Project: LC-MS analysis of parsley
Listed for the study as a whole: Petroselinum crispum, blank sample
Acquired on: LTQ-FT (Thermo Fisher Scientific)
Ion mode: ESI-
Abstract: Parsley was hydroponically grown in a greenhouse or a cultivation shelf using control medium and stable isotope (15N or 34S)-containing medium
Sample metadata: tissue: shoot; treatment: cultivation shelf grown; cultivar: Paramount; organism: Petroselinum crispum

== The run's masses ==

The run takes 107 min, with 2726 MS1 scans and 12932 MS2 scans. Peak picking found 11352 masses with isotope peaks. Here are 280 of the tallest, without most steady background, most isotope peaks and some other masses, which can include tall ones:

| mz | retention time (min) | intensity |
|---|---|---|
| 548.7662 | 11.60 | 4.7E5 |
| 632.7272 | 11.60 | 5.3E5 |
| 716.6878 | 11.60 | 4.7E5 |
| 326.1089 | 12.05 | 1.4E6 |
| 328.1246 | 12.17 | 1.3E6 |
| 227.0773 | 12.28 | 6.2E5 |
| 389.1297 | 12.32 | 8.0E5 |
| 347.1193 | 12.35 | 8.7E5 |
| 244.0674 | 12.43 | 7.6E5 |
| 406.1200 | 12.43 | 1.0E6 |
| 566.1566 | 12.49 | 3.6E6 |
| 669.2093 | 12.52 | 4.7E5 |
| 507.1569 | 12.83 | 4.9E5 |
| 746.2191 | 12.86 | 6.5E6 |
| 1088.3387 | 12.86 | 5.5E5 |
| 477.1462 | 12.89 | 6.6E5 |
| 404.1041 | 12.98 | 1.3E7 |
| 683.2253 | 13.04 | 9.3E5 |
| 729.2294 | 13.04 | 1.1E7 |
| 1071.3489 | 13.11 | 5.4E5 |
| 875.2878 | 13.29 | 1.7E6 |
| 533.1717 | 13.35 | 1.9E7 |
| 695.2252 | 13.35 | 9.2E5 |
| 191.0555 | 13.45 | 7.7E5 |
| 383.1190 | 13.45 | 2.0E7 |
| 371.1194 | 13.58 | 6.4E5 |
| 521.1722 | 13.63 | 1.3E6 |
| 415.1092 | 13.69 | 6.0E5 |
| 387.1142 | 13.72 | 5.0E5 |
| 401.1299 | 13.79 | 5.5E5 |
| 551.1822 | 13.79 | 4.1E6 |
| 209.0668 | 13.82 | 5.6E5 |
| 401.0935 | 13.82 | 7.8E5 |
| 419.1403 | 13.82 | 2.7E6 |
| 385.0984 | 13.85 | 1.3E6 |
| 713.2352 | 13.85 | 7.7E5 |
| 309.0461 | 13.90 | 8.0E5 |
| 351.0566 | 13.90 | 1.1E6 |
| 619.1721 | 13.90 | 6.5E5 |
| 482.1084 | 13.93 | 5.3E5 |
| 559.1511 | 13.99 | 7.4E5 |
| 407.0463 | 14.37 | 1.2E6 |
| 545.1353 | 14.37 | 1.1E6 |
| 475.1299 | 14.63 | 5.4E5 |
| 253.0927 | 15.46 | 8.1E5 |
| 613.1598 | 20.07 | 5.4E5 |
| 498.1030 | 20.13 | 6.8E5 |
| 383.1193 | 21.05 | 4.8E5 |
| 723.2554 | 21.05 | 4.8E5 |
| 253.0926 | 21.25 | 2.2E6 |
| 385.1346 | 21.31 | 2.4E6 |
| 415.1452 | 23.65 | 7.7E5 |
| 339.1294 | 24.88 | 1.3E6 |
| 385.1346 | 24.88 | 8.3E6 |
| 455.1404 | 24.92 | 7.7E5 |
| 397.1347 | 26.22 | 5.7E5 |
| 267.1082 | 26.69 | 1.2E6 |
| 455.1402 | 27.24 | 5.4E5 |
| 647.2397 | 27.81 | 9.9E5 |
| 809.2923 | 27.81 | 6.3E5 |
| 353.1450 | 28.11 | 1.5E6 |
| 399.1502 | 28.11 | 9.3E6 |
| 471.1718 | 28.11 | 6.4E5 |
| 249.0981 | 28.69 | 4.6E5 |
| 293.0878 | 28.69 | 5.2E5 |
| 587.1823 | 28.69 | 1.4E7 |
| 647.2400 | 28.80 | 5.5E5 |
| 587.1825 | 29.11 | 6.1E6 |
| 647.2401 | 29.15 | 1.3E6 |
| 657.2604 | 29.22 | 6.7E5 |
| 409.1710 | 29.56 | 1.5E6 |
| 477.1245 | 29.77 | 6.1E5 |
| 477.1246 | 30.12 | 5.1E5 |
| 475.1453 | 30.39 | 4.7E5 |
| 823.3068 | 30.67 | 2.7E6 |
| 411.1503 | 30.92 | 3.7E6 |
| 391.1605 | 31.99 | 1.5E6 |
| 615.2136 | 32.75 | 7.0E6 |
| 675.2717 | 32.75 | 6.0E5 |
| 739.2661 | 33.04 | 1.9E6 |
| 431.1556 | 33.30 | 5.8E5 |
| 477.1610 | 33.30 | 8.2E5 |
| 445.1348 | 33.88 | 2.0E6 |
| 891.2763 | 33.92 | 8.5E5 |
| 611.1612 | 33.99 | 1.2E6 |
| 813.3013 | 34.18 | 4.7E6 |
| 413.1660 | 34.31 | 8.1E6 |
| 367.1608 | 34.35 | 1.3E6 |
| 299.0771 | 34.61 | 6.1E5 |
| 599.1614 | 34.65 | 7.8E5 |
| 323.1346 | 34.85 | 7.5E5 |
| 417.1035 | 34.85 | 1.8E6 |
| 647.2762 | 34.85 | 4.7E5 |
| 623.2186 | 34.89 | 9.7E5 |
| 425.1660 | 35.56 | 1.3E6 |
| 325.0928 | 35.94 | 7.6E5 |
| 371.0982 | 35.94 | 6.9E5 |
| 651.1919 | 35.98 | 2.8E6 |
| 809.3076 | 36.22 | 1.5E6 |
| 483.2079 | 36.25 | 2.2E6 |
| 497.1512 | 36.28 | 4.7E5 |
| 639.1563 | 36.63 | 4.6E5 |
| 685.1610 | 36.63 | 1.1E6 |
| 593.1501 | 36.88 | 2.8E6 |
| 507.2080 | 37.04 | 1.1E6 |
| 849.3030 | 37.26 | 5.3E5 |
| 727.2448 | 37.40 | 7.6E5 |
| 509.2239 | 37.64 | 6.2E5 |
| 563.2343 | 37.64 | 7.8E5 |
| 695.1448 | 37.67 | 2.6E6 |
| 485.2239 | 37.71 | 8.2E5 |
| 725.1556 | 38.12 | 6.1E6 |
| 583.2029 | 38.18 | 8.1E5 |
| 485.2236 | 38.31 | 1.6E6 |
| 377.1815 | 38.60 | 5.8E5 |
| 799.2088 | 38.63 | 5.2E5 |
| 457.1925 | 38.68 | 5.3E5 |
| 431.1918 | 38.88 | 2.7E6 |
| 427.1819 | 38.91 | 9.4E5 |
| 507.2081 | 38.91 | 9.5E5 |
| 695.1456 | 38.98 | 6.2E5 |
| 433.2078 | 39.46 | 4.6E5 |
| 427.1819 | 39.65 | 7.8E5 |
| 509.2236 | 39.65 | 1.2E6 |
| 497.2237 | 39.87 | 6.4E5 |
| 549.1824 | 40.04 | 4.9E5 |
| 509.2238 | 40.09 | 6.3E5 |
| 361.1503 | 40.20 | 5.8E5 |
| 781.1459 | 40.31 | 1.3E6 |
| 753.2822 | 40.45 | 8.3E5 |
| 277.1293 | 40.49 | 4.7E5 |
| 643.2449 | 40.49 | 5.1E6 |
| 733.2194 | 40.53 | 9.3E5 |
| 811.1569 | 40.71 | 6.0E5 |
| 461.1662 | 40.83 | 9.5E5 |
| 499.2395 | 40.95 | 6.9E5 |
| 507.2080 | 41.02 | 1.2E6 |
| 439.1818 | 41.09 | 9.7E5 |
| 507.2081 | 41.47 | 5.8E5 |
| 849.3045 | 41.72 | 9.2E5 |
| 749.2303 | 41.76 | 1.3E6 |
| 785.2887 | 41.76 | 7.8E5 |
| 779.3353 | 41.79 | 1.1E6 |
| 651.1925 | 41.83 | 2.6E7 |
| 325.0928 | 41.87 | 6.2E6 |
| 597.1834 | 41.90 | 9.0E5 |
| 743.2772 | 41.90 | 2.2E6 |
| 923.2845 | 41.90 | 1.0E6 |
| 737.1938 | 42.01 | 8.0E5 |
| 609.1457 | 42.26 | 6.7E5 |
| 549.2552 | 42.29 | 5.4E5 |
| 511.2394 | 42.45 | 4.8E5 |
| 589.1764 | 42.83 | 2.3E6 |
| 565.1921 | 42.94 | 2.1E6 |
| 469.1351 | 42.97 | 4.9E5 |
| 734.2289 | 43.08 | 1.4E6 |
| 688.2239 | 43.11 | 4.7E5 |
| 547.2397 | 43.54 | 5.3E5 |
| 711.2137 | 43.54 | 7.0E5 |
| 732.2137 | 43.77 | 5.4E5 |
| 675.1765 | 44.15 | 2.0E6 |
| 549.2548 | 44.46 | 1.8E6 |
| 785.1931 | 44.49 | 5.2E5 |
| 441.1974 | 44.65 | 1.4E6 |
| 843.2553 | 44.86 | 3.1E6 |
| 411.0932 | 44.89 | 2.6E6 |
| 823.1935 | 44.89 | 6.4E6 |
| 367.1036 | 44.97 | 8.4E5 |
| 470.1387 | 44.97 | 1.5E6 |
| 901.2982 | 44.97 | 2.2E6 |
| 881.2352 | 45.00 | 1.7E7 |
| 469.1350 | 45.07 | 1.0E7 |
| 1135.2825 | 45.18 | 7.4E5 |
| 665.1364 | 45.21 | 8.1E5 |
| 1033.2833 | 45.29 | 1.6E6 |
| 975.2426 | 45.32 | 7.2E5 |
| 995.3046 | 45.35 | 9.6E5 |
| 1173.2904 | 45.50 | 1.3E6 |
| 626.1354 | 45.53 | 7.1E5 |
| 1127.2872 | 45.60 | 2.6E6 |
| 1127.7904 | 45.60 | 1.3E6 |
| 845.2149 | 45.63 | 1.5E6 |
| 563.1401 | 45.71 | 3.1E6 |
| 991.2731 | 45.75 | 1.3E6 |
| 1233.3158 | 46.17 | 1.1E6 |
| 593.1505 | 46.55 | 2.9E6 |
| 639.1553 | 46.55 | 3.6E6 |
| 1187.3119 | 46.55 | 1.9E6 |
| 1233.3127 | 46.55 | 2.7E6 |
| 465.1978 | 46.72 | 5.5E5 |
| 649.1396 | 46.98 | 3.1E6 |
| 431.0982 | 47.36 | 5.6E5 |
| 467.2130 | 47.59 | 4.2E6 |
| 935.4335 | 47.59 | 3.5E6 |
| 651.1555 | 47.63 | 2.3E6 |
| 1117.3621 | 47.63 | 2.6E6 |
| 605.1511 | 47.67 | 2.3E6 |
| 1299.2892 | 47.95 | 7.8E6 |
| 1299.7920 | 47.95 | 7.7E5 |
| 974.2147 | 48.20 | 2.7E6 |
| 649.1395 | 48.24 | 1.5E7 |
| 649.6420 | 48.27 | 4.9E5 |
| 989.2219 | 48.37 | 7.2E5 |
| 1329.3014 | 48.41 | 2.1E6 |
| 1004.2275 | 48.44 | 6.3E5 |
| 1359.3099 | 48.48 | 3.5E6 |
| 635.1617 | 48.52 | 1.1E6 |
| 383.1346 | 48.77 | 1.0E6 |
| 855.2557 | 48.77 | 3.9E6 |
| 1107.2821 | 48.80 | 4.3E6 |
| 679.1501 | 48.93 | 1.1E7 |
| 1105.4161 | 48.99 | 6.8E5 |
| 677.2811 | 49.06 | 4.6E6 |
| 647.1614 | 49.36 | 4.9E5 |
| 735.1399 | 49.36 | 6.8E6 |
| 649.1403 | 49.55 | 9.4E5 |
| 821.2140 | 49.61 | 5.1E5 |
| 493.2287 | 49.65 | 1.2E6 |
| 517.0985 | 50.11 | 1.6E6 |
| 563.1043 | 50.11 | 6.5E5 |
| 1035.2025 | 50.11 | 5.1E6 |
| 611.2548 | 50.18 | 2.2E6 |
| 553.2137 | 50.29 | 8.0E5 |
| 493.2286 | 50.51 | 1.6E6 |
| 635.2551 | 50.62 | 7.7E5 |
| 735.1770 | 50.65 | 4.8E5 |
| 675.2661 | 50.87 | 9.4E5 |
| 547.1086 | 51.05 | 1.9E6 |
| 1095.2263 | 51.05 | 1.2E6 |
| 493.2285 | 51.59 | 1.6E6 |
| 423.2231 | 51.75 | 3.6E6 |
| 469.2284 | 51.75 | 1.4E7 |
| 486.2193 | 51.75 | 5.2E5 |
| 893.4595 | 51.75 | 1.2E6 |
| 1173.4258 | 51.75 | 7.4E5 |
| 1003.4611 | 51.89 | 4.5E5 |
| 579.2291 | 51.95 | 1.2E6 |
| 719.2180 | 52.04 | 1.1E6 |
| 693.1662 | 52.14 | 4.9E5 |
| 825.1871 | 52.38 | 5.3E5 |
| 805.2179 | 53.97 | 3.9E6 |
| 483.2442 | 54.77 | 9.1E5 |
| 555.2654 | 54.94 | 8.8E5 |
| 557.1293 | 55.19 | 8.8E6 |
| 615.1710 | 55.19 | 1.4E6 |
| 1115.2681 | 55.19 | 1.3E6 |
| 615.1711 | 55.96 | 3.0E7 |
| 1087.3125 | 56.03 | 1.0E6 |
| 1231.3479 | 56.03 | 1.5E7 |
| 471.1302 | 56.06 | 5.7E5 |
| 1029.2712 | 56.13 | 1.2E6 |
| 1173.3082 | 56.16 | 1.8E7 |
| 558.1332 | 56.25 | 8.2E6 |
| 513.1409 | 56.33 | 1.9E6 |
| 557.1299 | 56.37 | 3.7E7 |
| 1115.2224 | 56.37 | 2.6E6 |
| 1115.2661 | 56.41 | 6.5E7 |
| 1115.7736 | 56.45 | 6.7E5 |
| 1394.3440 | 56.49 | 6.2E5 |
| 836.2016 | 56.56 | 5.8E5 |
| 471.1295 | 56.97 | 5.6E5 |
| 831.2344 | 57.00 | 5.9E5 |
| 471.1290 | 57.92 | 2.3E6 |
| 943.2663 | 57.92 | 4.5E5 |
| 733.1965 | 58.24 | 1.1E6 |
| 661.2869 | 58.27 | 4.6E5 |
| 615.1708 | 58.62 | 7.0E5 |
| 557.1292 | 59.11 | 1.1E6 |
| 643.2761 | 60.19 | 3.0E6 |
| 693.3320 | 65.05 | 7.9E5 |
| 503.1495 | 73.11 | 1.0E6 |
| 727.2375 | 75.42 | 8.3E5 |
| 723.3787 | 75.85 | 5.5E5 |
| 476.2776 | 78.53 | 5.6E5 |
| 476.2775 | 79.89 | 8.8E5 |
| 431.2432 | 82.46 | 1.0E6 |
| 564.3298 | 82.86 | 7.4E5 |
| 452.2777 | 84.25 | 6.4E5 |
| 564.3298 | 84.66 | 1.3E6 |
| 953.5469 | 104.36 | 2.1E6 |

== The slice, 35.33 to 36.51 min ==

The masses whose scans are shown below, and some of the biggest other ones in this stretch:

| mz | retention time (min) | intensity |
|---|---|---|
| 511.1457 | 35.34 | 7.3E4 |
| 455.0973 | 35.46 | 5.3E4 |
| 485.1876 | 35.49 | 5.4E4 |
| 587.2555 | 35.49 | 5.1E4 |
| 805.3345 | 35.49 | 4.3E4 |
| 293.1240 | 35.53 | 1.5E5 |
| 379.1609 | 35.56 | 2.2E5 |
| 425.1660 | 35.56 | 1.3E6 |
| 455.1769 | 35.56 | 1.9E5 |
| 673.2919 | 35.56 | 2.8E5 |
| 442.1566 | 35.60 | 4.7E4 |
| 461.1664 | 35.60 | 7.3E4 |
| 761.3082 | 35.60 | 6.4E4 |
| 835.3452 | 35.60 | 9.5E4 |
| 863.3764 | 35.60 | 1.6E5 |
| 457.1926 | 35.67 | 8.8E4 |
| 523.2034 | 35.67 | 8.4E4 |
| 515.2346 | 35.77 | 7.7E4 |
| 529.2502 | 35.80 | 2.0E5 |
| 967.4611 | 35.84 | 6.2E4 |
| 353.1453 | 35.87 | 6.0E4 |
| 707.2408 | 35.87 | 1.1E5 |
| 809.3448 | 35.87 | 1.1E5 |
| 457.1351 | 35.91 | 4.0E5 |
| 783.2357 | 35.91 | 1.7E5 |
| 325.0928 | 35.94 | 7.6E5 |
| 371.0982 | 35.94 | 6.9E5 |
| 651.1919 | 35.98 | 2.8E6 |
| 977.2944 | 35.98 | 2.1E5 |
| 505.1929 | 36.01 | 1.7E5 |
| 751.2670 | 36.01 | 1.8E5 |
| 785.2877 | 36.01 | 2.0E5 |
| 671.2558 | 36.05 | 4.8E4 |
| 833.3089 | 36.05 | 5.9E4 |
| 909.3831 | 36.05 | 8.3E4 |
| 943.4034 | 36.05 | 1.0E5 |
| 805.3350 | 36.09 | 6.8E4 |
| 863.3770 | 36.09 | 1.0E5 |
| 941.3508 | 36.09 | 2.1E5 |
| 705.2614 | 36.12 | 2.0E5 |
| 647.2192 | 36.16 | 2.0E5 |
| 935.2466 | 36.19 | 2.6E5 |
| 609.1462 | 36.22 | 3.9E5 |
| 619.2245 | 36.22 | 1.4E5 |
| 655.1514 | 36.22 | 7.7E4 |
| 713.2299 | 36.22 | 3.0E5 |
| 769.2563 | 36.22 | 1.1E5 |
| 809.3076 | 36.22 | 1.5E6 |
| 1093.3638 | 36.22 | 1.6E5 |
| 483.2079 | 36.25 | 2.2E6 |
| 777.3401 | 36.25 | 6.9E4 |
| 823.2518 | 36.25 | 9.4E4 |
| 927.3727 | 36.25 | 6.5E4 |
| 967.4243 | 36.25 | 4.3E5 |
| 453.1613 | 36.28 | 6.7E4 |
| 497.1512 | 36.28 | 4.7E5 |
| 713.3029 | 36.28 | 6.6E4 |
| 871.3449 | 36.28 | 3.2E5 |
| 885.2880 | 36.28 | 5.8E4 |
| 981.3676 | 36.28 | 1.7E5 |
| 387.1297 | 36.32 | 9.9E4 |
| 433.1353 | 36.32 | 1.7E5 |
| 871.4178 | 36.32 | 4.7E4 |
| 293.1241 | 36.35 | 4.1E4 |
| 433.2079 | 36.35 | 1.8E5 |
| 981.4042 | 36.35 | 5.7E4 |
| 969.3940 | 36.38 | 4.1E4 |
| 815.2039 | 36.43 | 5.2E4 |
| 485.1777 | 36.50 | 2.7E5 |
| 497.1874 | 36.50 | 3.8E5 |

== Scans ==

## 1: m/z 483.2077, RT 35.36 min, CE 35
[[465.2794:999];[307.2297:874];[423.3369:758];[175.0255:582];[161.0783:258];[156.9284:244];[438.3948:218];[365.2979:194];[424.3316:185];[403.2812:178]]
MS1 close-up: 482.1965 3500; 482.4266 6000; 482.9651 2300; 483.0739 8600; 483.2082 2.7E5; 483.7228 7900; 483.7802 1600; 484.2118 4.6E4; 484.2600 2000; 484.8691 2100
Ion formula probably C20H35O13-. Some main peaks are unassigned, so the spectrum may be mixed.

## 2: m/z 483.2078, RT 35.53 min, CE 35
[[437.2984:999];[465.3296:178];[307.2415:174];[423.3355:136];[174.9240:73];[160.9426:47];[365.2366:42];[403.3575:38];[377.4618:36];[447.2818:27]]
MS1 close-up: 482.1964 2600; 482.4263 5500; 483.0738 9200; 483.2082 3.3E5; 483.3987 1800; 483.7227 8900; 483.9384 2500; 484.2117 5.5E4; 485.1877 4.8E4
Ion formula probably C20H35O13-. A better scan would help confirm this. Some main peaks are unassigned, so the spectrum may be mixed.

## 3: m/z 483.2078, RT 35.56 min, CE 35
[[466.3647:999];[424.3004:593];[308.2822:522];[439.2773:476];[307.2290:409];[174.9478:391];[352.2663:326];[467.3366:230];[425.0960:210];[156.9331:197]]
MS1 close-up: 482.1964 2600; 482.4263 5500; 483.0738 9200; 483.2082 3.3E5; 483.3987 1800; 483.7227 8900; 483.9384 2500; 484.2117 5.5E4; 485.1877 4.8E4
Ion formula probably C20H35O13-. Some main peaks are unassigned, so the spectrum may be mixed.

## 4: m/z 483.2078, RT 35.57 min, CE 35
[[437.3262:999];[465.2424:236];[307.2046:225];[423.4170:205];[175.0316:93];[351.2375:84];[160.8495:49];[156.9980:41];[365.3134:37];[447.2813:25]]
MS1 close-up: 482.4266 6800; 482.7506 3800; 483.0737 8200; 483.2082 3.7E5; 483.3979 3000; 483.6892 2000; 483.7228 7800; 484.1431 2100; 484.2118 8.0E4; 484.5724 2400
Ion formula probably C20H35O13-. A better scan would help confirm this. Some main peaks are unassigned, so the spectrum may be mixed.

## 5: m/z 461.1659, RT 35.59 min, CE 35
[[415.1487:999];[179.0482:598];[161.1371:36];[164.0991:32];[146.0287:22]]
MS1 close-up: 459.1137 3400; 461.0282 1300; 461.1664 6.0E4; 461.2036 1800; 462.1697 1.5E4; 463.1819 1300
Ion formula probably C20H29O12-. A better scan would help confirm this. Some main peaks are unassigned, so the spectrum may be mixed.

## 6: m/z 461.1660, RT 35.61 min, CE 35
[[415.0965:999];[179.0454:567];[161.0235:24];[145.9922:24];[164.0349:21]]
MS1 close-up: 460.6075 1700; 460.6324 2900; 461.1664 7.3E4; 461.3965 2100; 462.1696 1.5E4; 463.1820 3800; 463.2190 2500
Ion formula probably C20H29O12-. A better scan would help confirm this. Some main peaks are unassigned, so the spectrum may be mixed.

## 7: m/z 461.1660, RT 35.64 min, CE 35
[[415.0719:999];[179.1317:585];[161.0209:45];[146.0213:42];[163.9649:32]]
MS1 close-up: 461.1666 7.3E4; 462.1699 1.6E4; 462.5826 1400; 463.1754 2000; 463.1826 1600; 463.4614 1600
Ion formula probably C20H29O12-. A better scan would help confirm this. Some main peaks are unassigned, so the spectrum may be mixed.

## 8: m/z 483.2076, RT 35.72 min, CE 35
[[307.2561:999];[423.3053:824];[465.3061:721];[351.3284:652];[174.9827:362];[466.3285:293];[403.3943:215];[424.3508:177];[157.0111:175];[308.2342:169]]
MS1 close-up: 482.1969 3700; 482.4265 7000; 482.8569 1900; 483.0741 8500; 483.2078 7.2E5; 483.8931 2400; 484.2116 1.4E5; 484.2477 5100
Ion formula probably C20H35O13-. A better scan would help confirm this. Some main peaks are unassigned, so the spectrum may be mixed.

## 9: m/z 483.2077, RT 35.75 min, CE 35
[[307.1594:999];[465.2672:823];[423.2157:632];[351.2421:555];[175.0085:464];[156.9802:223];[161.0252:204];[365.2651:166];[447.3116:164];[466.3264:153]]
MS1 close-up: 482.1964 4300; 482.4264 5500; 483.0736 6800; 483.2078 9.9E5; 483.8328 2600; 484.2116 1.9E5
Ion formula probably C20H35O13-. A better scan would help confirm this. Some main peaks are unassigned, so the spectrum may be mixed.

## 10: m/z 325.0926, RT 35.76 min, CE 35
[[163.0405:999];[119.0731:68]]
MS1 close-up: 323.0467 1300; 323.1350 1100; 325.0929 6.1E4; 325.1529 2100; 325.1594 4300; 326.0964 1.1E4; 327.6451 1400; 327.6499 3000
Mass differences fit C6H10O5 to 163.0405. Likely formula C15H18O8 ([M-H]-, ion C15H17O8-). Confidence 0.80.
Ranked candidates for C15H18O8 [M-H]-:
Coumaroyl Hexoside, O=C(C=Cc1ccc(O)cc1)OC1OC(CO)C(O)C(O)C1O (0.16)
O=CC=Cc1ccc(O)c(OC2OC(CO)C(O)C(O)C2O)c1 (0.05)
O=C(C=Cc1ccccc1O)OC1OC(CO)C(O)C(O)C1O (0.03)
something else (0.76)

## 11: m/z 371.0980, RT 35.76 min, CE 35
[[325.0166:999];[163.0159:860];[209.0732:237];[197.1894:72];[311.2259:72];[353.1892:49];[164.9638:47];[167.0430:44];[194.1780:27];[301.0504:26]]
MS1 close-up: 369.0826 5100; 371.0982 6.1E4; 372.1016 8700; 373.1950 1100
Comes out with scan 10, and the two masses fit one molecule, C15H18O8, as [M-H]- there and [M+HCOO]- here. The ion is then C16H19O10-.

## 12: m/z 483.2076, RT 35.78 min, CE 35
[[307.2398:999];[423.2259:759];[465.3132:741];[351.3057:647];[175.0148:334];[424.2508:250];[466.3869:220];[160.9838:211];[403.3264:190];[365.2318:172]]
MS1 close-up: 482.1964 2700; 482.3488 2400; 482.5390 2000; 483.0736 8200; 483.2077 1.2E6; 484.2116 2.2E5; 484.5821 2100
Ion formula probably C20H35O13-. A better scan would help confirm this. Some main peaks are unassigned, so the spectrum may be mixed.

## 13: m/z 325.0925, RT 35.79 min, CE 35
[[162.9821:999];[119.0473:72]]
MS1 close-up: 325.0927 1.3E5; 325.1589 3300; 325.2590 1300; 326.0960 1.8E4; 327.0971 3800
Ion formula probably C15H17O8-. A better scan would help confirm this. Some main peaks are unassigned, so the spectrum may be mixed.

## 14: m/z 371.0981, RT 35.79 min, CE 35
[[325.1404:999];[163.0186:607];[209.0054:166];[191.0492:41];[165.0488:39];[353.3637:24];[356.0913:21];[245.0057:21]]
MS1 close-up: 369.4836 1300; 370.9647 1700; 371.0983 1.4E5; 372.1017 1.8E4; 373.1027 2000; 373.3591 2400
Elutes with scan 10, and the two masses fit one molecule, C15H18O8, as [M-H]- there and [M+HCOO]- here. So this ion is probably C16H19O10-.

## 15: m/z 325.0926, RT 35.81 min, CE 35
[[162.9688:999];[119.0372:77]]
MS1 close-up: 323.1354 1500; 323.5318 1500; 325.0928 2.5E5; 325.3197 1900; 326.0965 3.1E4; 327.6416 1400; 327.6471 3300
Ion formula probably C15H17O8-. A better scan would help confirm this. Some main peaks are unassigned, so the spectrum may be mixed.

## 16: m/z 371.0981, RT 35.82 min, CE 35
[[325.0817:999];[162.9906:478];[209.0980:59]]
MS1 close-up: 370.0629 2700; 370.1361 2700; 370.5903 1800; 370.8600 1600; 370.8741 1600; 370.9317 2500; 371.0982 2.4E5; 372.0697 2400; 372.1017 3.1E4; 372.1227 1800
Comes out with scan 10, and the two masses fit one molecule, C15H18O8, as [M-H]- there and [M+HCOO]- here. That would make the ion C16H19O10-.

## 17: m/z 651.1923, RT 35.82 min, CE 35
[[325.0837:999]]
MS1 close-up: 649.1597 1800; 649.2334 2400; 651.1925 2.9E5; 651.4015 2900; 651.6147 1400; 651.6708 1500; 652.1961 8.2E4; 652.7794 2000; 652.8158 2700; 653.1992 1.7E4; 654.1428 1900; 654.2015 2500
Ion formula probably C30H35O16-. A better scan would help confirm this. Some main peaks are unassigned, so the spectrum may be mixed.

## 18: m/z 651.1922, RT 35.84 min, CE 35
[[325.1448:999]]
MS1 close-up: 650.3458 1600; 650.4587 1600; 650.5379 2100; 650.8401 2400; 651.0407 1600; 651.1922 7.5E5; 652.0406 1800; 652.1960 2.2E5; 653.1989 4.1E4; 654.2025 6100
Ion formula probably C30H35O16-. Confidence 0.86.

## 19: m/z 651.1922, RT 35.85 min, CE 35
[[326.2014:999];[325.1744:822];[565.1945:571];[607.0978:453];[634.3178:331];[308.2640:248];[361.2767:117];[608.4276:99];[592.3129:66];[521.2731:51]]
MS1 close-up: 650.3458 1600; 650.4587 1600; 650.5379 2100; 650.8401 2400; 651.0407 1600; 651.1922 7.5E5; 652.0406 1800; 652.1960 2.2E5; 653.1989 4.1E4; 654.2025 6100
Ion formula probably C30H35O16-. A better scan would help confirm this. Some main peaks are unassigned, so the spectrum may be mixed.

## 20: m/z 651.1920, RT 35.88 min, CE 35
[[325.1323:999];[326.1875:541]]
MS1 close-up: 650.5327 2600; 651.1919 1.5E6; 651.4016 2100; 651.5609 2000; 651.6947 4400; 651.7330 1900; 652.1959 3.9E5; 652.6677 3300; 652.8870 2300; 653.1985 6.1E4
Ion formula probably C30H35O16-. A better scan would help confirm this.

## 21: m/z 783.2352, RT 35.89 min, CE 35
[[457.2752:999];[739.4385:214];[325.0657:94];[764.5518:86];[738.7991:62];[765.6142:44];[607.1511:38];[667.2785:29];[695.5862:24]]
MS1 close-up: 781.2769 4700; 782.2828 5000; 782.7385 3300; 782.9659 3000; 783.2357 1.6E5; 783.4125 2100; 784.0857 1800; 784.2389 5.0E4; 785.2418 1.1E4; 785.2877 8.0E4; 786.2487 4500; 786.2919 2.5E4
Ion formula probably C35H43O20-. Confidence 0.57.

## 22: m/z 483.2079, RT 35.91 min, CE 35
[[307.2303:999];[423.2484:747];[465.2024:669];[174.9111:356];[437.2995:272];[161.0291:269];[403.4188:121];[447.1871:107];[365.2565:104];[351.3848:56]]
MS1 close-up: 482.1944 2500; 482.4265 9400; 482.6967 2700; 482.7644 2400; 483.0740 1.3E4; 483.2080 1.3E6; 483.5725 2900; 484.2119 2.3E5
Mass differences fit 2 H2O to 447.1871. Ion formula probably C20H35O13-. A better scan would help confirm this.

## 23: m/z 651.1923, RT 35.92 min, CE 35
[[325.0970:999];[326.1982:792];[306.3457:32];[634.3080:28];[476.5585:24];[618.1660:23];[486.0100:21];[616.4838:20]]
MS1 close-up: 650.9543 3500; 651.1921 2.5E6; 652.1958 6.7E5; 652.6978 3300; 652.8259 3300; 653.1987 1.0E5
Ion formula probably C30H35O16-. A better scan would help confirm this. Some main peaks are unassigned, so the spectrum may be mixed.

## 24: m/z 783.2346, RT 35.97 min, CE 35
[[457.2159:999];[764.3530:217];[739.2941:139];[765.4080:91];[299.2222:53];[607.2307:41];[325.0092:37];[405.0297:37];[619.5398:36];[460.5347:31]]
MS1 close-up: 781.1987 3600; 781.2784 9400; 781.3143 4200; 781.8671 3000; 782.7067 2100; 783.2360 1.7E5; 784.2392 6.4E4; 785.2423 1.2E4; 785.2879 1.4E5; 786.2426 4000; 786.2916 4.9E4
Ion formula probably C35H43O20-. Confidence 0.57.

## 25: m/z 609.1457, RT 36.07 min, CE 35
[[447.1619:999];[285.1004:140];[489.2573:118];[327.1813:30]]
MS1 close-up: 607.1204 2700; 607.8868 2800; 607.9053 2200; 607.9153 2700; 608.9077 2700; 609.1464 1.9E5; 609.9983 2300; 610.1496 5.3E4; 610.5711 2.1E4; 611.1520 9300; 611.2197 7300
Composition C27H29O16-; not identified further. A better scan would help confirm this.

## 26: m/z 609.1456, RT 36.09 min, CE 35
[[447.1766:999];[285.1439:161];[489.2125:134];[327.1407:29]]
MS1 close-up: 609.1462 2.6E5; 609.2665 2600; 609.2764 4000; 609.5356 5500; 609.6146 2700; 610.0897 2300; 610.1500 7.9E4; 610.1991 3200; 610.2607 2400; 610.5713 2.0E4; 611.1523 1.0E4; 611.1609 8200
Composition C27H29O16-; not identified further. A better scan would help confirm this. Some main peaks are unassigned, so the spectrum may be mixed.

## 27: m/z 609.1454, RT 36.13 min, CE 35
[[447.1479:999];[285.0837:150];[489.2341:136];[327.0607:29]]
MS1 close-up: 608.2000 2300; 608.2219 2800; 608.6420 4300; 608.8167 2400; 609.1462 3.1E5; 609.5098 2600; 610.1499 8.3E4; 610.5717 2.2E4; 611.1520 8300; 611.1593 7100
Ion formula probably C27H29O16-. A better scan would help confirm this.

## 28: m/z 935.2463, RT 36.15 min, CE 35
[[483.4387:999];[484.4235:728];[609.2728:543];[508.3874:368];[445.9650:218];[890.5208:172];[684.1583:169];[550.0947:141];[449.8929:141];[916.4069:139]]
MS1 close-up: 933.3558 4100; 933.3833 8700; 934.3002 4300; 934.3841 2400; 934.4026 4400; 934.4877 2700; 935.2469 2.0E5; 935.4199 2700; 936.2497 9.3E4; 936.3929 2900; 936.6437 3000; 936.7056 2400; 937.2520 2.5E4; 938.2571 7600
Ion formula probably C42H47O24-. Some main peaks are unassigned, so the spectrum may be mixed.

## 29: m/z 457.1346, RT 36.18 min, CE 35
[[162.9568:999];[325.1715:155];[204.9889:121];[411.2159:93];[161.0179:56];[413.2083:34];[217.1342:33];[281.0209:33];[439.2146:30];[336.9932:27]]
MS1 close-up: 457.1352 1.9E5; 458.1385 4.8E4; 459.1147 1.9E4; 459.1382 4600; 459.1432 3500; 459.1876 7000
Composition C20H25O12-; not identified further. A better scan would help confirm this. Some main peaks are unassigned, so the spectrum may be mixed.

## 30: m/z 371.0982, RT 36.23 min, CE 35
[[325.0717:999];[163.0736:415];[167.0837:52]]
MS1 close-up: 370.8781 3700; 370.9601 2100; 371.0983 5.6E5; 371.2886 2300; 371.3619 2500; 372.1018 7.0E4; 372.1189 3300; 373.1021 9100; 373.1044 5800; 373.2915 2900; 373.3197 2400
This mass peaks at the same time as that of scan 10, and together they fit one molecule, C15H18O8, as [M-H]- there and [M+HCOO]- here. That would make the ion C16H19O10-.

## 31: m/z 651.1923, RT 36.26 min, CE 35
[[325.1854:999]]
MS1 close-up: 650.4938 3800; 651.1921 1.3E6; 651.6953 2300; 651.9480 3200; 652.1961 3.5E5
Ion formula probably C30H35O16-.

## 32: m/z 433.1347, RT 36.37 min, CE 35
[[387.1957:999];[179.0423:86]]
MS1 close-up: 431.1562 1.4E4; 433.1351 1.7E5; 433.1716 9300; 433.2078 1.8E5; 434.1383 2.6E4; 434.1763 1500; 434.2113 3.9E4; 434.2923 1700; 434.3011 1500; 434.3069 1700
Ion formula probably C18H25O12-. A better scan would help confirm this. Some main peaks are unassigned, so the spectrum may be mixed. The spectrum may be mixed.

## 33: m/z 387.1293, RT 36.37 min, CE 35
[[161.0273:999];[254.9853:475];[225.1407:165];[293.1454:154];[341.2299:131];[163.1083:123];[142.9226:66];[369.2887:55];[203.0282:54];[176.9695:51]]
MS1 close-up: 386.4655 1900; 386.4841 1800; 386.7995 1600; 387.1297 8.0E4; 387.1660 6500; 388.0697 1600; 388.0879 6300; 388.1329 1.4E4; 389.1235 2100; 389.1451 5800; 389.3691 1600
Ion formula probably C17H23O10-. This ion alone may not settle the call. Some main peaks are unassigned, so the spectrum may be mixed.

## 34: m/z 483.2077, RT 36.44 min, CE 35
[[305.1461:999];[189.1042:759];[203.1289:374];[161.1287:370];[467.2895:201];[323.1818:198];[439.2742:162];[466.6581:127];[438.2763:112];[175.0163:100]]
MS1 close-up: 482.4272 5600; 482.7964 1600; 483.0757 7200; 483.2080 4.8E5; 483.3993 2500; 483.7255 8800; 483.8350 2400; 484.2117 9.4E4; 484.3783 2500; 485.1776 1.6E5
Ion formula probably C20H35O13-. A better scan would help confirm this. Some main peaks are unassigned, so the spectrum may be mixed.

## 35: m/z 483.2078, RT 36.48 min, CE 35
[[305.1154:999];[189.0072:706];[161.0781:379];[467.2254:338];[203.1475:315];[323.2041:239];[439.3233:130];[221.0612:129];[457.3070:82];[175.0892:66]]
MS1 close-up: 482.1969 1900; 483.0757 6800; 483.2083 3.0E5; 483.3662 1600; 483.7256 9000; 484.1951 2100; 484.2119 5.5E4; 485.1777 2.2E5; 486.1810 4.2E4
Composition C20H35O13-; not identified further. A better scan would help confirm this. Some main peaks are unassigned, so the spectrum may be mixed.

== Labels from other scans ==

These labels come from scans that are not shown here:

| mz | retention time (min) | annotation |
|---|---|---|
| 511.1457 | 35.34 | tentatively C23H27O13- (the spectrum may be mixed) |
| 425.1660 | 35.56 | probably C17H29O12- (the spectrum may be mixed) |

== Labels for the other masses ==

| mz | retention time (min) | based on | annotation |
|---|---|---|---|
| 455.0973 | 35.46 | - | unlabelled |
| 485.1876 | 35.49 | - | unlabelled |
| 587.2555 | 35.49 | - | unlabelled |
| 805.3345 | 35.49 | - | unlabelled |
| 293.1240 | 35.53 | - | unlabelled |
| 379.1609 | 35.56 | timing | probably [M-H]- of the molecule that gives 425.1660 (C16H28O10) |
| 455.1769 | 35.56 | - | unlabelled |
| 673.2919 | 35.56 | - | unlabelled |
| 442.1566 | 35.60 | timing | probably [M+NO3]- of the molecule that gives 425.1660 (C16H28O10) |
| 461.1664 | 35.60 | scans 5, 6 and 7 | tentatively C20H29O12- (the spectrum may be mixed) |
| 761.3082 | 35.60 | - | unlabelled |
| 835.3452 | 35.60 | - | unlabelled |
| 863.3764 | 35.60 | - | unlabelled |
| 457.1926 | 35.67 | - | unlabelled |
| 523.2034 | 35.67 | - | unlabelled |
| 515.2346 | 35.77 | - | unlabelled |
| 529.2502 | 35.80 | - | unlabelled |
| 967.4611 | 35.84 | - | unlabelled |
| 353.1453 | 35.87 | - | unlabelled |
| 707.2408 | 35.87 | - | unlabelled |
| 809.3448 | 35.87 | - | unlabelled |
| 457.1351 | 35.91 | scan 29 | probably C20H25O12- (the spectrum may be mixed) |
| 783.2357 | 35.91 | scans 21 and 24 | tentatively C35H43O20- |
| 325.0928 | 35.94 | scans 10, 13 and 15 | probably C15H18O8 [M-H]- |
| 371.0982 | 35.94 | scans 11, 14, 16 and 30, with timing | probably [M+HCOO]- of the molecule that gives 325.0928 (C15H18O8) |
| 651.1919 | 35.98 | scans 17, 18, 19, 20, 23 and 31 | tentatively C30H35O16- (the spectrum may be mixed) |
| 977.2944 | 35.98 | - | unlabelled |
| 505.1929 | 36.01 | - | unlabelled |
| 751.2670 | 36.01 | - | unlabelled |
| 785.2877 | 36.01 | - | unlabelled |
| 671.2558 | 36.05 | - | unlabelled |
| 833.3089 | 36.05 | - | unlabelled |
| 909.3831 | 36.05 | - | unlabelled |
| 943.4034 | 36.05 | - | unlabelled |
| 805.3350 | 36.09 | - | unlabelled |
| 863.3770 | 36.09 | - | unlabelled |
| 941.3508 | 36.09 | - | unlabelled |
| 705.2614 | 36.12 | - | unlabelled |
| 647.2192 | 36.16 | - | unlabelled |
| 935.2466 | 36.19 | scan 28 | tentatively C42H47O24- (the spectrum may be mixed) |
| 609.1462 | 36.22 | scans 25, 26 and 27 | probably C27H29O16- |
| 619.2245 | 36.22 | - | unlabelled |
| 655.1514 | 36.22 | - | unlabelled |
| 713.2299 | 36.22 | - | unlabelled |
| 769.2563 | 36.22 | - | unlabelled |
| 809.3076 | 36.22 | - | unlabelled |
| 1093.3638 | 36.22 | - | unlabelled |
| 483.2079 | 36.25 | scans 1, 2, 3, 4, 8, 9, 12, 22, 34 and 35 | tentatively C20H35O13- (the spectrum may be mixed) |
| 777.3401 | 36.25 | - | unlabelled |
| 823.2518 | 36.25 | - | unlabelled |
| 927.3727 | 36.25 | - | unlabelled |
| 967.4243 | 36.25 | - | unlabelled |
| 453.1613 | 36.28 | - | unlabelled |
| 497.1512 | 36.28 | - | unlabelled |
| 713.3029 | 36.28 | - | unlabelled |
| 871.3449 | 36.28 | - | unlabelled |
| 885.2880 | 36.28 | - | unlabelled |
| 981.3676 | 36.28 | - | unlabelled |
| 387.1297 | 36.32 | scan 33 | tentatively C17H23O10- (the spectrum may be mixed) |
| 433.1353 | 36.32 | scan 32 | tentatively C18H25O12- (the spectrum may be mixed) |
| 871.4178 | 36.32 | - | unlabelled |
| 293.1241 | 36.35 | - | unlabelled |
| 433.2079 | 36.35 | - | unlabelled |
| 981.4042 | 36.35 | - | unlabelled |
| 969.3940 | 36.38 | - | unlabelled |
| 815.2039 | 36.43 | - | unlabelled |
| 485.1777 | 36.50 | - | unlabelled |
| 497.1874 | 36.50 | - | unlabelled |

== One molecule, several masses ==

- At 35.56 min, 3 masses probably come from one molecule, C16H28O10: 425.1660 [M+HCOO]-, 379.1609 [M-H]- and 442.1566 [M+NO3]-.
- At 35.94 min, 2 masses probably come from one molecule, C15H18O8: 325.0928 [M-H]- and 371.0982 [M+HCOO]-.